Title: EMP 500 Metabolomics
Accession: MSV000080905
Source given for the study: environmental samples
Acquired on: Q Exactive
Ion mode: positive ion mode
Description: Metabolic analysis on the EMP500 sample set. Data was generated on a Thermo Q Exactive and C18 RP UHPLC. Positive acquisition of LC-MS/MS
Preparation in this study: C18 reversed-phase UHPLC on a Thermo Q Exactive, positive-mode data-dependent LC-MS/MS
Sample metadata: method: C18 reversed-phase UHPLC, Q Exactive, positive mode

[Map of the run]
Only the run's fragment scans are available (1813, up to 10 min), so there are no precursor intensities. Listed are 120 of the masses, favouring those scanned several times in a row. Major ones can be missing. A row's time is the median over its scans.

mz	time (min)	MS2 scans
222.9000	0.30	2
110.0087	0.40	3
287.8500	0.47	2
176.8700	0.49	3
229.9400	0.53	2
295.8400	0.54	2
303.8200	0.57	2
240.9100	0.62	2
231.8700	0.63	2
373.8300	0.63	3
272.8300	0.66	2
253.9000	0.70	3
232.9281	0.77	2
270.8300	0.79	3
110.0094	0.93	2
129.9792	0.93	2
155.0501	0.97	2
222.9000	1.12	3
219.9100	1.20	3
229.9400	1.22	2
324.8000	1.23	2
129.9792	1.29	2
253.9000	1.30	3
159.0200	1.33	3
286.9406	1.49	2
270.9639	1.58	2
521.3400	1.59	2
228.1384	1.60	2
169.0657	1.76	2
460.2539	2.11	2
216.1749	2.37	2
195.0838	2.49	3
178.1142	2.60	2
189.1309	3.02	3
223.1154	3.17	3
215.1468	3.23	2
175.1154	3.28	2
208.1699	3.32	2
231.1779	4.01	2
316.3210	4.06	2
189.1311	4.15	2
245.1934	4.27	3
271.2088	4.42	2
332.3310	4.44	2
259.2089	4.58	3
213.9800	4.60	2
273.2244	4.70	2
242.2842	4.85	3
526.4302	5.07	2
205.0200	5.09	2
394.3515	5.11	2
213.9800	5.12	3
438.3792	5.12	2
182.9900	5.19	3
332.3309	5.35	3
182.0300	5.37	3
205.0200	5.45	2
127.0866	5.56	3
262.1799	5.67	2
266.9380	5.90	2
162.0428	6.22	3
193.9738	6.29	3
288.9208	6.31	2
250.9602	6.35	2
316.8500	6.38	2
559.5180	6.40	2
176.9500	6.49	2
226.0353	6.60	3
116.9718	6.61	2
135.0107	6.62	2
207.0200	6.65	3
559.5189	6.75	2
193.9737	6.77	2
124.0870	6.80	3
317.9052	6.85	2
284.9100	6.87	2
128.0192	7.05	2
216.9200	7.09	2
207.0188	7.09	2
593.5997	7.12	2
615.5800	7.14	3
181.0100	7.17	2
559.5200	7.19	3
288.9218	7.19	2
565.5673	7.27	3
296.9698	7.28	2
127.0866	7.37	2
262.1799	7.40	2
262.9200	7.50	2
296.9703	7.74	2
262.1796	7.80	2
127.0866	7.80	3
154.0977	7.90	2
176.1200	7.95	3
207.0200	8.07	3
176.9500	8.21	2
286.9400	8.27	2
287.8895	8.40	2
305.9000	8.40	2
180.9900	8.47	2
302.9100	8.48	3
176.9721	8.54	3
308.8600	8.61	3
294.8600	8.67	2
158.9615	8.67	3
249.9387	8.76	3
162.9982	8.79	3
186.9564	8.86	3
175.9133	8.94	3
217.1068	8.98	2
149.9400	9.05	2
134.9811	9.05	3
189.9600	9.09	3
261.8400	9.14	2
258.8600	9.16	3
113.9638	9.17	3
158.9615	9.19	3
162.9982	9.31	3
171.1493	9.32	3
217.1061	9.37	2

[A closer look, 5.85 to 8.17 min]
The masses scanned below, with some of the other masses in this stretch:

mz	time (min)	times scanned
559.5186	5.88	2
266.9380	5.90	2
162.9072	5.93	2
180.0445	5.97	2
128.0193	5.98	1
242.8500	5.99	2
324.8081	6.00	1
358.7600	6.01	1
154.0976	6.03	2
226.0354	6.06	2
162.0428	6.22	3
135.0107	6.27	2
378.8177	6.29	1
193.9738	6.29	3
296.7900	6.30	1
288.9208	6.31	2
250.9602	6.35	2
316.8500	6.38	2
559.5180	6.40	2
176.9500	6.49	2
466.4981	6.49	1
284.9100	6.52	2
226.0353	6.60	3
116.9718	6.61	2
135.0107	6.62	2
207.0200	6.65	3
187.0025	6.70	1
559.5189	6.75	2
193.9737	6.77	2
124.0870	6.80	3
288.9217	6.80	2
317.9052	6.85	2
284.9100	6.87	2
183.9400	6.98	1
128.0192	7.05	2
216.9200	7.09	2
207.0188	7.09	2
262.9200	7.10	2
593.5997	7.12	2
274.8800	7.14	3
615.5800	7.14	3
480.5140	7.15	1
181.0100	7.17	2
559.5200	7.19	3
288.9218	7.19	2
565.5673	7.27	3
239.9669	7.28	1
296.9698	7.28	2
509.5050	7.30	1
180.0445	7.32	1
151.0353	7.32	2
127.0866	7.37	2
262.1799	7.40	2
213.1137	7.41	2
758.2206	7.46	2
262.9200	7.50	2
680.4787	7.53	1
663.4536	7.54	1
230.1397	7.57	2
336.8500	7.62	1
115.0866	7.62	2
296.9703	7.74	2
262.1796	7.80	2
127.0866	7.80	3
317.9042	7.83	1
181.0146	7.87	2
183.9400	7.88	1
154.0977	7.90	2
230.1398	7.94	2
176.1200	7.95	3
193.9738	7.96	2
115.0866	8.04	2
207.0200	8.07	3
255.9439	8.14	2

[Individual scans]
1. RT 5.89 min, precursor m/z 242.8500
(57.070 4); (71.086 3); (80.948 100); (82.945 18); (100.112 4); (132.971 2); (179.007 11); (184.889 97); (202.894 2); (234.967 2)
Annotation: Likely inorganic or metal-containing ion. Confidence 0.80.

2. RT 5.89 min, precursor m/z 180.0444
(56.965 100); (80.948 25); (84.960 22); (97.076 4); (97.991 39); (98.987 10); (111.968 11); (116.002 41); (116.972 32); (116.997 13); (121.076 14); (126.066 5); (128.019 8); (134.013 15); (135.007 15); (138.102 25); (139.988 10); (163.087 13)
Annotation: Reads as calcium adduct ion (CaC6H10N3O+). Confidence 0.51.

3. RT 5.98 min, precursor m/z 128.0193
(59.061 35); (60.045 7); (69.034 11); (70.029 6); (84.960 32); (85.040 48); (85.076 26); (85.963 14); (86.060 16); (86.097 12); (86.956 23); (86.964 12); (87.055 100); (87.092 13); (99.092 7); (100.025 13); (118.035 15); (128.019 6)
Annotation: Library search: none. No formula scored well. Precursor loses CO to 100.025.

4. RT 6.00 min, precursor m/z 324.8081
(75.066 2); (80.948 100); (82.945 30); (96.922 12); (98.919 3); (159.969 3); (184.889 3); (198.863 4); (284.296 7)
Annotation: Likely inorganic or metal-containing ion. Confidence 0.80.

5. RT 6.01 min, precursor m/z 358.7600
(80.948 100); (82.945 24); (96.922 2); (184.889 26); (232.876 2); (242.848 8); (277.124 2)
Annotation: Likely inorganic or metal-containing ion. Confidence 0.80.

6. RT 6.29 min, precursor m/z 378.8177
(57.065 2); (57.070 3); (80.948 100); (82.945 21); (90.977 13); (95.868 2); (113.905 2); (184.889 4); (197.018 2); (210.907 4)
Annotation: Likely inorganic or metal-containing ion. Confidence 0.65.

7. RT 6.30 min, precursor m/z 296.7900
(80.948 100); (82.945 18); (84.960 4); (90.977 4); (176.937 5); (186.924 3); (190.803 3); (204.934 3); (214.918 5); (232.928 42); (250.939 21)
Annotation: Likely inorganic or metal-containing ion. Confidence 0.65.

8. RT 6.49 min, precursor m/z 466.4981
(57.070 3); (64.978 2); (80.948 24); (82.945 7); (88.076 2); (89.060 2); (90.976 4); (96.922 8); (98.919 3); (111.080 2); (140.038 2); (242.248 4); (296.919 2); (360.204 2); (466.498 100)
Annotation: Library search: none. No formula scored well.

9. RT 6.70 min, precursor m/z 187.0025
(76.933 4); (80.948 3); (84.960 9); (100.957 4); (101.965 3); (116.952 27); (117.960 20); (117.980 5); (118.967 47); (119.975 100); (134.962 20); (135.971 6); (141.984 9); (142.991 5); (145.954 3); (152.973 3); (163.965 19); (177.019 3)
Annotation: Likely inorganic or metal-containing ion. Confidence 0.65.

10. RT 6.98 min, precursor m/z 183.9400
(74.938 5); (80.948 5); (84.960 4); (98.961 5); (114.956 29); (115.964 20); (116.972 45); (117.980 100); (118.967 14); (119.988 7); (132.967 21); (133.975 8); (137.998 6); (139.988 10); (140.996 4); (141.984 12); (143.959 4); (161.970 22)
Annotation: Likely inorganic or metal-containing ion. Confidence 0.80.

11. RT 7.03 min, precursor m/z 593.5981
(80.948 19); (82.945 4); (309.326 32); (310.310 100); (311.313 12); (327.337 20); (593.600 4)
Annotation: Likely CCCCCCCCCCCCCCCCCC(=O)NCCNC(=O)CCCCCCCCCCCCCCCCC or a close isomer (C38H76N2O2, [M+H]+). Confidence 0.75. Likely class: Fatty Acyls.
Fragment ions: 309.326 C20H41N2+ | 310.310 C20H40NO+ | 327.337 C20H43N2O+ | 593.600 precursor

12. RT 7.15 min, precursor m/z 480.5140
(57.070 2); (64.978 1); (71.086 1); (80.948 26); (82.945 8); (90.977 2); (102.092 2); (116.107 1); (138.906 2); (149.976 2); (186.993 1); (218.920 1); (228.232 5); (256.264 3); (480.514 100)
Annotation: Best ion formula, uncertain: C32H66NO+.

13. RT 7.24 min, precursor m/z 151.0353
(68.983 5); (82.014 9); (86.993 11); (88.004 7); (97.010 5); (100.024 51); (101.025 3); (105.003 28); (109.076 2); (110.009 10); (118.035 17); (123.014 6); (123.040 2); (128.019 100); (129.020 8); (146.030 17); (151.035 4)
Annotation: Reads as magnesium adduct ion (MgC5H7N2O2+). Confidence 0.79.

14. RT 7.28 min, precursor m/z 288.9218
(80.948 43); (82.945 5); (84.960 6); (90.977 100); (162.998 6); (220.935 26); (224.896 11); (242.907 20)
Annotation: Likely inorganic or metal-containing ion. Confidence 0.80.

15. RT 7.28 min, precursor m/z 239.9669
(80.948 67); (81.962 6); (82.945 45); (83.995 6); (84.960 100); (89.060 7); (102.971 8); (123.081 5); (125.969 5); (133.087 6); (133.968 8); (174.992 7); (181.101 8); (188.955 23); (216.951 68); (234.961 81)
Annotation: Likely inorganic or metal-containing ion. Confidence 0.80.

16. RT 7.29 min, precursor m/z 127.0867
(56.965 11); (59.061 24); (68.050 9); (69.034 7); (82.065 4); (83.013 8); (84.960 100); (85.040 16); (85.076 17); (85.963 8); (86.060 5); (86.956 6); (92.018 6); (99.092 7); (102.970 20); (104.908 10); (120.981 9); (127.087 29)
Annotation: The ion is C6H11N2O+. This scan alone may not settle the call.

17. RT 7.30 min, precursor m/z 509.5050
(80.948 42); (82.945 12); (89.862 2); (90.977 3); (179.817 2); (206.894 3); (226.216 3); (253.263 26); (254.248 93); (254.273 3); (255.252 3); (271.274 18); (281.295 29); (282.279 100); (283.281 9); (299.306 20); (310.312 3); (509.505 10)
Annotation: Likely formula C32H64N2O2 ([M+H]+, ion C32H65N2O2+). Confidence 0.92.
Fragment ions: 253.263 C16H33N2+ | 254.248 C16H32NO+ | 271.274 C16H35N2O+ | 281.295 C18H37N2+ | 282.279 C18H36NO+ | 299.306 C18H39N2O+ | 509.505 precursor
Chance of each structure for C32H64N2O2 [M+H]+: 0.50 N-[2-(tetradecanoylamino)ethyl]hexadecanamide, CCCCCCCCCCCCCCCC(=O)NCCNC(=O)CCCCCCCCCCCCC | 0.50 none of these

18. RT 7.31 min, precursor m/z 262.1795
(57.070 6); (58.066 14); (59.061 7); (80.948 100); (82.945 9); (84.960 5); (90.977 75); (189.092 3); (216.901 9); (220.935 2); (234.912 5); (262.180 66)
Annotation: Best ion formula, uncertain: C16H24NO2+. This scan alone may not settle the call. Much of the strong signal is not assigned to this ion.

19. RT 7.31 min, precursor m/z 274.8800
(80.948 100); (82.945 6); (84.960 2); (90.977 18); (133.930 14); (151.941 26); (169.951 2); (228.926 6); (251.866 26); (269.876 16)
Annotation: Likely inorganic or metal-containing ion. Confidence 0.80.

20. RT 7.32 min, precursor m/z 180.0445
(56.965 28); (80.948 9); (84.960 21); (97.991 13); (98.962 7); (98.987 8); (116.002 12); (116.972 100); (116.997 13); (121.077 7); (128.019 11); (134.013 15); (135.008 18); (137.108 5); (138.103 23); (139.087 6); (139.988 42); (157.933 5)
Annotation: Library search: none. No formula scored well.

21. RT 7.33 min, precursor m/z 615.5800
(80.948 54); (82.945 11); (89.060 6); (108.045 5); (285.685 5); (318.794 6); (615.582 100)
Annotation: This mass peaks at the same time as that of scan 11, and the two masses fit one molecule, C38H76N2O2, as [M+H]+ there and [M+Na]+ here. The ion is then C38H76N2NaO2+.

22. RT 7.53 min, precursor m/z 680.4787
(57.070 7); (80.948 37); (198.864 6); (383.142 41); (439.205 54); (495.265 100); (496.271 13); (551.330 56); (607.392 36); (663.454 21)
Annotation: [M+NH4]+ of C42H63O4P, probably Tris(2,4-di-tert-butylphenyl)phosphate, CC(C)(C)c1ccc(OP(=O)(Oc2ccc(C(C)(C)C)cc2C(C)(C)C)Oc2ccc(C(C)(C)C)cc2C(C)(C)C)c(C(C)(C)C)c1. Confidence 0.84. Likely class: Organic phosphoric acids and derivatives.
Fragment ions: 57.070 C4H9+ | 383.142 C22H24O4P+ | 439.205 C26H32O4P+ | 495.265 C30H40O4P+ | 551.330 C34H48O4P+ | 607.392 C38H56O4P+ | 663.454 C42H64O4P+
Chance of each structure for C42H63O4P [M+NH4]+: 0.84 Tris(2,4-di-tert-butylphenyl)phosphate, CC(C)(C)c1ccc(OP(=O)(Oc2ccc(C(C)(C)C)cc2C(C)(C)C)Oc2ccc(C(C)(C)C)cc2C(C)(C)C)c(C(C)(C)C)c1 | 0.16 none of these

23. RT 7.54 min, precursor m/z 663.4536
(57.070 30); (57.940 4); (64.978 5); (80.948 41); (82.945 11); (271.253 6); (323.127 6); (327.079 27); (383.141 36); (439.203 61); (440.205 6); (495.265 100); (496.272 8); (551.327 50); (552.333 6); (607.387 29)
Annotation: Appears at about the same time as scan 22, and the two masses fit one molecule, C42H63O4P, as [M+NH4]+ there and [M+H]+ here. That would make the ion C42H64O4P+.
Fragment ions: 57.070 C4H9+ | 327.079 C18H16O4P+ | 383.141 C22H24O4P+ | 439.203 C26H32O4P+ | 495.265 C30H40O4P+ | 551.327 C34H48O4P+

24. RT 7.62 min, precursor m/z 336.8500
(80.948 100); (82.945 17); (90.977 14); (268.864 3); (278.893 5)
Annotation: Likely inorganic or metal-containing ion. Confidence 0.80.

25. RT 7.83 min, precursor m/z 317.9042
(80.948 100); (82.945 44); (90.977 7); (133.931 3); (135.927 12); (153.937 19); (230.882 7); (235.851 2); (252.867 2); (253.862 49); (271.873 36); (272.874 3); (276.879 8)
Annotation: Likely inorganic or metal-containing ion. Confidence 0.80.

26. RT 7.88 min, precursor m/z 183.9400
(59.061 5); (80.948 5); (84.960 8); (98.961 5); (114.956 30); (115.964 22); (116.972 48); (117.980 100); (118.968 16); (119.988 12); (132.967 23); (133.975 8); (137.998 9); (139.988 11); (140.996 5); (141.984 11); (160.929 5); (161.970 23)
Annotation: Likely inorganic or metal-containing ion. Confidence 0.80.

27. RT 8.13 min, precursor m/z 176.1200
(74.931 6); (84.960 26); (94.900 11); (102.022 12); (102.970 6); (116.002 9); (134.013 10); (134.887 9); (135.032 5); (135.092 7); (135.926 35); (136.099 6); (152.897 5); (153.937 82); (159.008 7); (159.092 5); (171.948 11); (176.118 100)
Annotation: Likely inorganic or metal-containing ion. This scan alone may not settle the call. Confidence 0.78.

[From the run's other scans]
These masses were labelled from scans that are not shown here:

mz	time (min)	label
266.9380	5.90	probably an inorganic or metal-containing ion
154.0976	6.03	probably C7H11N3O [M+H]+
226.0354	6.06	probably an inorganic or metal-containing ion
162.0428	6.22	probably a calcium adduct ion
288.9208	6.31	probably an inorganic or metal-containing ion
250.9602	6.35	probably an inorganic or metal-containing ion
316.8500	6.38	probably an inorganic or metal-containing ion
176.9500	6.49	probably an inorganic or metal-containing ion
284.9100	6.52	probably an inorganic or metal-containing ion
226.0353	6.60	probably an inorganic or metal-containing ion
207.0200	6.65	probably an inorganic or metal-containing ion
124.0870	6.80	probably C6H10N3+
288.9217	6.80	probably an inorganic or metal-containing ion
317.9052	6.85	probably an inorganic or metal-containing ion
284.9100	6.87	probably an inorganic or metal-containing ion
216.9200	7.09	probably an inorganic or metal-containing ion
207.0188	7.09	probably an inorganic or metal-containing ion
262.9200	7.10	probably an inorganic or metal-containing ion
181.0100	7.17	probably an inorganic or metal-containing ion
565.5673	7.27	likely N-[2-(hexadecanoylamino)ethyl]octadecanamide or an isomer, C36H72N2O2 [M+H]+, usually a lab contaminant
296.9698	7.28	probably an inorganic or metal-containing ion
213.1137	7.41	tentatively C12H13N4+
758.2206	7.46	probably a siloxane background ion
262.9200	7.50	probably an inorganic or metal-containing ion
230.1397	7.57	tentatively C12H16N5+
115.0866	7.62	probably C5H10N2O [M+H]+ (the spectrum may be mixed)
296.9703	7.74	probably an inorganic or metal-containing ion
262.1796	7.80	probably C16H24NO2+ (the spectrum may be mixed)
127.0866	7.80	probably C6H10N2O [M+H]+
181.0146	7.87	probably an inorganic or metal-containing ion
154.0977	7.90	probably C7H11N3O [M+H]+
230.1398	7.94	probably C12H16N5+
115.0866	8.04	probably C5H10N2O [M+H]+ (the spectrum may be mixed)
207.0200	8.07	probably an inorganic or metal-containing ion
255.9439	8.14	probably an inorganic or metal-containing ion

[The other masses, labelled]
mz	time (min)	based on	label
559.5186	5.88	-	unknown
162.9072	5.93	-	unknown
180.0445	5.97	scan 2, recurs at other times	probably a calcium adduct ion (perhaps background, or a peak's tail)
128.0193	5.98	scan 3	unknown
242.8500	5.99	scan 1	probably an inorganic or metal-containing ion
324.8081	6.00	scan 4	probably an inorganic or metal-containing ion
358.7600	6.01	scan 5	probably an inorganic or metal-containing ion
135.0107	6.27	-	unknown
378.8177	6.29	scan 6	probably an inorganic or metal-containing ion
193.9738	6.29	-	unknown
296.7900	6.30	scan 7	probably an inorganic or metal-containing ion
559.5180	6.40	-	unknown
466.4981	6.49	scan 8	unknown
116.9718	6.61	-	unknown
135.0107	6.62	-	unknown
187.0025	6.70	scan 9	probably an inorganic or metal-containing ion
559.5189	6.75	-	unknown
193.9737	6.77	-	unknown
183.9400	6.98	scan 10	probably an inorganic or metal-containing ion
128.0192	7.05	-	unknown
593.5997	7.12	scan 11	likely CCCCCCCCCCCCCCCCCC(=O)NCCNC(=O)CCCCCCCCCCCCCCCCC or an isomer, C38H76N2O2 [M+H]+, usually a lab contaminant
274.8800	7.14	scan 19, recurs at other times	probably an inorganic or metal-containing ion (perhaps background, or a peak's tail)
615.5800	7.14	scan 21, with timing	probably [M+Na]+ of the molecule that gives 593.5997 (C38H76N2O2), usually a lab contaminant
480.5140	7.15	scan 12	tentatively C32H66NO+
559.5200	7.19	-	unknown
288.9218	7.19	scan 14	probably an inorganic or metal-containing ion
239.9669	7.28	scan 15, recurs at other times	probably an inorganic or metal-containing ion (perhaps background, or a peak's tail)
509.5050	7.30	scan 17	probably C32H64N2O2 [M+H]+
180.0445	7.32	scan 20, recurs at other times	unknown (perhaps background, or a peak's tail)
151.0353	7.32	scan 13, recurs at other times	probably a magnesium adduct ion (perhaps background, or a peak's tail)
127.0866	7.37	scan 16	probably C6H11N2O+
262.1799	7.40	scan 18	tentatively C16H24NO2+ (the spectrum may be mixed)
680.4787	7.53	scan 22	likely Tris(2,4-di-tert-butylphenyl)phosphate, C42H63O4P [M+NH4]+, usually a lab contaminant
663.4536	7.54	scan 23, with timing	probably [M+H]+ of the molecule that gives 680.4787 (likely Tris(2,4-di-tert-butylphenyl)phosphate), usually a lab contaminant
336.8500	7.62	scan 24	probably an inorganic or metal-containing ion
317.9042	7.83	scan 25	probably an inorganic or metal-containing ion
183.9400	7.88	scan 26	probably an inorganic or metal-containing ion
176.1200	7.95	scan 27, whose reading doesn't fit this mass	unknown
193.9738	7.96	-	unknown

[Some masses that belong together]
- At 7.12 min, 2 masses probably come from one molecule, likely CCCCCCCCCCCCCCCCCC(=O)NCCNC(=O)CCCCCCCCCCCCCCCCC or an isomer (C38H76N2O2), usually a lab contaminant: 593.5997 [M+H]+ and 615.5800 [M+Na]+.
- At 7.53 min, 2 masses probably come from one molecule, likely Tris(2,4-di-tert-butylphenyl)phosphate (C42H63O4P), usually a lab contaminant: 680.4787 [M+NH4]+ and 663.4536 [M+H]+.